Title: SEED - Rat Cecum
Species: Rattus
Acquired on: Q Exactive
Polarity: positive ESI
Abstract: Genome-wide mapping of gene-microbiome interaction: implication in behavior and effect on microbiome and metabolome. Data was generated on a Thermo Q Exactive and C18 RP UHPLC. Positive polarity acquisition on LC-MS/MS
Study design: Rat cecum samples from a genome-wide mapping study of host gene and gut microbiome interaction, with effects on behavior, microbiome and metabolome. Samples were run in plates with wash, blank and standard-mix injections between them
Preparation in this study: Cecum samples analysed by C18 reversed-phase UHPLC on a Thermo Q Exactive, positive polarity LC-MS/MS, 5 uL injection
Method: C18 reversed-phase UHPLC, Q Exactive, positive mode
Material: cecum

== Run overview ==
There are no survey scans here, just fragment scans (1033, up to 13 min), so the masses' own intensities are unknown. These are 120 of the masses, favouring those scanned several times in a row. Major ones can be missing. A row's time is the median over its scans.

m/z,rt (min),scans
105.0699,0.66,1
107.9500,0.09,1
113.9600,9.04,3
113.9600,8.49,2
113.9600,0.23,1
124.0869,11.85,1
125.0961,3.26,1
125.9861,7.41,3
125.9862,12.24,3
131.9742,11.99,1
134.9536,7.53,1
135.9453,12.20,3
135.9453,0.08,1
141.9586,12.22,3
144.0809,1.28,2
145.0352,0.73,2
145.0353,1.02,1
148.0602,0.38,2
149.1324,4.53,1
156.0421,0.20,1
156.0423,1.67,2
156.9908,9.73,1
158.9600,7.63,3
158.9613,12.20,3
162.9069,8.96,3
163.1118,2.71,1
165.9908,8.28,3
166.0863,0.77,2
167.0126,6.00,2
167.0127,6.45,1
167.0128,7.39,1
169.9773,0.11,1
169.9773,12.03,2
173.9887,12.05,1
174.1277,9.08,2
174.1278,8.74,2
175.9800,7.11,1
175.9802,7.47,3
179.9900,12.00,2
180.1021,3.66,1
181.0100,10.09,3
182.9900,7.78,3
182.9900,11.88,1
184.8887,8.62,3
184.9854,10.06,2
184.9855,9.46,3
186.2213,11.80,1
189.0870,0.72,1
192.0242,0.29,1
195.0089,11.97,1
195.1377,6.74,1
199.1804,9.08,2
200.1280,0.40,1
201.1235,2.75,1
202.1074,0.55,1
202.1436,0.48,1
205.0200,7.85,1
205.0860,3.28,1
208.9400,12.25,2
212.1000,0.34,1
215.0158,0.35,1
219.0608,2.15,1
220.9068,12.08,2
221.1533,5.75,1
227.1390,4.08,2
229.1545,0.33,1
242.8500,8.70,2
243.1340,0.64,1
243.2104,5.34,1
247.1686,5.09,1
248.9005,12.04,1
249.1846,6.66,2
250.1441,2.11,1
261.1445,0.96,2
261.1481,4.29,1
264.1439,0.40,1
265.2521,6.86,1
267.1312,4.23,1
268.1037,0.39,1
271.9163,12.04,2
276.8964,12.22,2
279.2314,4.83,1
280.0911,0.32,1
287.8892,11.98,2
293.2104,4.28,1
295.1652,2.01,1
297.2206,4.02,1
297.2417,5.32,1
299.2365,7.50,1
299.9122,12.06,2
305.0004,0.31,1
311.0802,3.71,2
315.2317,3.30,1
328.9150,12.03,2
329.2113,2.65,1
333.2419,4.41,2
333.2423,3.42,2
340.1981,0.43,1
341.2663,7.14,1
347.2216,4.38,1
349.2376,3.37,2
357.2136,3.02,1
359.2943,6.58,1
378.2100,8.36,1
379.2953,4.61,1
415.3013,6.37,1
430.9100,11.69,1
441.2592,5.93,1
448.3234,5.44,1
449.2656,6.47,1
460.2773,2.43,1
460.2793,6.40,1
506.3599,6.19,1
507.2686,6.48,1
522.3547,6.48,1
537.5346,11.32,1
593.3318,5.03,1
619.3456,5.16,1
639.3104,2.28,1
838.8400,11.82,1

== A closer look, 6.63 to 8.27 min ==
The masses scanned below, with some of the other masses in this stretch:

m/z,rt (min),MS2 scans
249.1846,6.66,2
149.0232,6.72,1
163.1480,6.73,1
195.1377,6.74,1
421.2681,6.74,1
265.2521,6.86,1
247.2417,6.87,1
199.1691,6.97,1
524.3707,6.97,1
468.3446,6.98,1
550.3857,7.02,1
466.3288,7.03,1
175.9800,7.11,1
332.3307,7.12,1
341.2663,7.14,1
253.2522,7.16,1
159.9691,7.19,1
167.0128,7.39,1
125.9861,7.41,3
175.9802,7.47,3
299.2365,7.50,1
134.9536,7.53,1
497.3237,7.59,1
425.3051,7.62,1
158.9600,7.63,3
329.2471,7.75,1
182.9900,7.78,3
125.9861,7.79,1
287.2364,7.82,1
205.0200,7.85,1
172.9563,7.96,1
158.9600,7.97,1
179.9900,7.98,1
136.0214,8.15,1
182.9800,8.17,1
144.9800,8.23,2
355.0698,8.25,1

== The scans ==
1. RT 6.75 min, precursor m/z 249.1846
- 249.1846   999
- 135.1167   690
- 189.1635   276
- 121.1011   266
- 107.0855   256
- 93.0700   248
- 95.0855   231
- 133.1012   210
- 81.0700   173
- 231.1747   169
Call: Ion formula C16H25O2+; adduct and structure open.
Assigned peaks:
81.0700 C6H9+
93.0700 C7H9+
95.0855 C7H11+
107.0855 C8H11+
121.1011 C9H13+
133.1012 C10H13+
135.1167 C10H15+
189.1635 C14H21+ (loss of C2H4O2)
231.1747 C16H23O+ (loss of H2O)
249.1846 C16H25O2+ (precursor)

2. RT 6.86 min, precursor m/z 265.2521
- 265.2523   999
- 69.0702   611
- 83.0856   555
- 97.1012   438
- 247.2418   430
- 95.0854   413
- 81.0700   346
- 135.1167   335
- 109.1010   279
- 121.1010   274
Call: [M+H-H2O]+ of FA 18:1, C18H34O2; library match, given at the level the spectrum supports. Double-bond position and branching are not determined. Compound class: fatty acid.
Assigned peaks:
69.0702 C5H9+
81.0700 C6H9+
83.0856 C6H11+
95.0854 C7H11+
97.1012 C7H13+
109.1010 C8H13+
121.1010 C9H13+
135.1167 C10H15+
247.2418 C18H31+ (loss of H2O)
265.2523 C18H33O+ (precursor)

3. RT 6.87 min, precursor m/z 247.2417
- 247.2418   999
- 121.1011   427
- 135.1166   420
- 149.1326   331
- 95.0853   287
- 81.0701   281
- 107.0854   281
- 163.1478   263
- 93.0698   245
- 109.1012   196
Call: Elutes with scan 2, and the two masses fit one molecule, C18H34O2, as [M+H-H2O]+ there and [M+H-2H2O]+ here. That would make the ion C18H31+.
Assigned peaks:
81.0701 C6H9+
93.0698 C7H9+
95.0853 C7H11+
107.0854 C8H11+
109.1012 C8H13+
121.1011 C9H13+
135.1166 C10H15+
149.1326 C11H17+ (loss of C7H14)
163.1478 C12H19+ (loss of C6H12)
247.2418 C18H31+ (precursor)

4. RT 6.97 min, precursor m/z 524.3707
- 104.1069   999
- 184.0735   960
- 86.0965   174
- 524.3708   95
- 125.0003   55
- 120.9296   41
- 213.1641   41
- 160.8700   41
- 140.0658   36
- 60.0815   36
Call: Level 3: LPC 18:0 | C26H54NO7P | [M+H]+.
Assigned peaks:
86.0965 C5H12N+
104.1069 C5H14NO+
125.0003 C2H6O4P+
184.0735 C5H15NO4P+
213.1641 C16H21+
524.3708 C26H55NO7P+ (precursor)

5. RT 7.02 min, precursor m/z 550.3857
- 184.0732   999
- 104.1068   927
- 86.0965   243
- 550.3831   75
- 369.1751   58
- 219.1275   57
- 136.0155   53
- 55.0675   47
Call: Lipid: LPC 20:1 (C28H56NO7P, [M+H]+).
Assigned peaks:
86.0965 C5H12N+
104.1068 C5H14NO+
136.0155 C3H7NO3P+
184.0732 C5H15NO4P+
550.3831 C28H57NO7P+ (precursor)

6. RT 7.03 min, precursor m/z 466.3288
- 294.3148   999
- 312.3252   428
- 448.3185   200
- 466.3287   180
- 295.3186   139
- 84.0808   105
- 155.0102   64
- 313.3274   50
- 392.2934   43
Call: Ion C23H49NO6P+, likely [M+H]+ of C23H48NO6P; structure open. Likely class: Glycerophospholipids.
Assigned peaks:
84.0808 C5H10N+
155.0102 C3H8O5P+
294.3148 C20H40N+
312.3252 C20H42NO+
392.2934 C20H43NO4P+ (loss of C3H6O2)
448.3185 C23H47NO5P+ (loss of H2O)
466.3287 C23H49NO6P+ (precursor)
Chance of each structure for C23H48NO6P [M+H]+:
9% CCCCCCCCC=CCCCCCCCCNCCOP(=O)(O)OCC(O)CO (in silico)
91% something else

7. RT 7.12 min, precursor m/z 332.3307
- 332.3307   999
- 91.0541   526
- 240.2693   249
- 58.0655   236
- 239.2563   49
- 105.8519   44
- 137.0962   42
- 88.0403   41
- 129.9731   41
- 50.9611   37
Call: [M]+ of C23H42N: Benzyl-dimethyl-tetradecylammonium, CCCCCCCCCCCCCC[N+](C)(C)Cc1ccccc1, or an isomer much like it. Likely class: Benzene and substituted derivatives.
Assigned peaks:
58.0655 C3H8N+
91.0541 C7H7+
240.2693 C16H34N+ (loss of C7H8)
332.3307 C23H42N+ (precursor)

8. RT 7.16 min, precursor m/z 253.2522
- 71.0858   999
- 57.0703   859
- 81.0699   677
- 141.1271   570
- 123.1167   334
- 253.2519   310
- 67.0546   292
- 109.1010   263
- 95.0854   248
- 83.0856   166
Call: Ion formula C17H33O+; adduct and structure open. Likely class: Fatty Acyls.
Assigned peaks:
57.0703 C4H9+
67.0546 C5H7+
71.0858 C5H11+
81.0699 C6H9+
83.0856 C6H11+
95.0854 C7H11+
109.1010 C8H13+
123.1167 C9H15+
141.1271 C9H17O+
253.2519 C17H33O+ (precursor)

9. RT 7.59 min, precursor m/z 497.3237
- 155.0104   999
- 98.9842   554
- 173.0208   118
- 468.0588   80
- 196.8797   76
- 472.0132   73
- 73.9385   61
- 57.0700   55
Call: [M+H]+ of LPG O-18:1, C24H49O8P.
Assigned peaks:
57.0700 C4H9+
98.9842 H4O4P+
155.0104 C3H8O5P+
173.0208 C3H10O6P+

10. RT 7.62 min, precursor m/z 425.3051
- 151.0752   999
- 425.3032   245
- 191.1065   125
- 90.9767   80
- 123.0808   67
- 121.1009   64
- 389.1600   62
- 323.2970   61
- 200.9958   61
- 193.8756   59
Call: Ion formula C28H41O3+; adduct and structure open.
Assigned peaks:
121.1009 C9H13+
123.0808 C8H11O+
151.0752 C9H11O2+
191.1065 C12H15O2+
425.3032 C28H41O3+ (precursor)

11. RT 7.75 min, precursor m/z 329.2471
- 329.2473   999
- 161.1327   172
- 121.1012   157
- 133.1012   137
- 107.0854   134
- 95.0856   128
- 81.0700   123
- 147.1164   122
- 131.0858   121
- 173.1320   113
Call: Ion formula C22H33O2+; adduct and structure open. Likely class: Fatty Acyls.
Assigned peaks:
81.0700 C6H9+
95.0856 C7H11+
107.0854 C8H11+
121.1012 C9H13+
131.0858 C10H11+
133.1012 C10H13+
147.1164 C11H15+
161.1327 C12H17+
173.1320 C13H17+
329.2473 C22H33O2+ (precursor)

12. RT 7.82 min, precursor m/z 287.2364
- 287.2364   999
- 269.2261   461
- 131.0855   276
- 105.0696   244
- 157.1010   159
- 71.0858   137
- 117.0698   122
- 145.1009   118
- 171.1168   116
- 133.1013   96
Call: Ion formula C20H31O+; adduct and structure open.
Assigned peaks:
71.0858 C5H11+
105.0696 C8H9+
117.0698 C9H9+
131.0855 C10H11+
133.1013 C10H13+
145.1009 C11H13+
157.1010 C12H13+
171.1168 C13H15+
269.2261 C20H29+ (loss of H2O)
287.2364 C20H31O+ (precursor)

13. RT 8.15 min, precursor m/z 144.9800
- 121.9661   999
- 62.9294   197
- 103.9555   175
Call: Likely inorganic or metal-containing ion. This scan alone may not settle the call.

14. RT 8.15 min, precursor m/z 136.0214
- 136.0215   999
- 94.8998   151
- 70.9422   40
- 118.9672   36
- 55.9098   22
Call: Likely inorganic or metal-containing ion.

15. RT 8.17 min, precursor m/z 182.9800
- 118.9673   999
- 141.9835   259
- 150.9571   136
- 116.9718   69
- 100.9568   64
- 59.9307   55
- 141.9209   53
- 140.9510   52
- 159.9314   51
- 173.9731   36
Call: Likely inorganic or metal-containing ion.

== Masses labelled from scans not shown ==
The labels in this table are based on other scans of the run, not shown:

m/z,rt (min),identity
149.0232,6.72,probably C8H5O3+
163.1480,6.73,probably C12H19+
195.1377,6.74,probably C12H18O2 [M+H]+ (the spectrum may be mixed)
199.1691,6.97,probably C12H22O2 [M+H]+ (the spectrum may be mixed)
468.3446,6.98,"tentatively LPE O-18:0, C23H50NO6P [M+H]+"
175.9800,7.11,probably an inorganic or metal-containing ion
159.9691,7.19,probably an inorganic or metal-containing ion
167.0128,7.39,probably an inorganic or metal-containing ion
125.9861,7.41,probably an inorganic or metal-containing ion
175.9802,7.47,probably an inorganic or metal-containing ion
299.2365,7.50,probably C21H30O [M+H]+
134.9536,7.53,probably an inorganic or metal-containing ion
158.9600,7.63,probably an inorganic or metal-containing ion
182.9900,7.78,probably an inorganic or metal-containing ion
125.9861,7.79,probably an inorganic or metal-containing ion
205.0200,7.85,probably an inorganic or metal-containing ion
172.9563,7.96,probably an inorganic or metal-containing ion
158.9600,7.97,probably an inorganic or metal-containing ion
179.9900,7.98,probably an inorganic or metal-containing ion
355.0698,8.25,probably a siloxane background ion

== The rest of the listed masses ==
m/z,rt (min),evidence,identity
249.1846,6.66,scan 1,C16H25O2+
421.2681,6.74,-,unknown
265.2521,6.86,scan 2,"putatively FA 18:1, C18H34O2 [M+H-H2O]+"
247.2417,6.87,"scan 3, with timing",probably [M+H-2H2O]+ of the molecule that gives 265.2521 (putatively FA 18:1)
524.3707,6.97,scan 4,"LPC 18:0, C26H54NO7P [M+H]+"
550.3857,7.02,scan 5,"LPC 20:1, C28H56NO7P [M+H]+"
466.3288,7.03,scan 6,probably C23H48NO6P [M+H]+
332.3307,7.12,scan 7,"Benzyl-dimethyl-tetradecylammonium or an isomer, C23H42N [M]+, usually a lab contaminant"
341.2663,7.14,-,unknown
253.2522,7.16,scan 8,C17H33O+
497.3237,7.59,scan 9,"LPG O-18:1, C24H49O8P [M+H]+"
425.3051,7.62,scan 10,C28H41O3+
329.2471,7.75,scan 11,C22H33O2+
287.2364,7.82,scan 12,C20H31O+
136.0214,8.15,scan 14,probably an inorganic or metal-containing ion
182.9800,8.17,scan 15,probably an inorganic or metal-containing ion
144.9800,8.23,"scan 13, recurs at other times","probably an inorganic or metal-containing ion (perhaps background, or a peak's tail)"

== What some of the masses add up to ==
- At 6.86 min, 2 masses probably come from one molecule, putatively FA 18:1 (C18H34O2): 265.2521 [M+H-H2O]+ and 247.2417 [M+H-2H2O]+.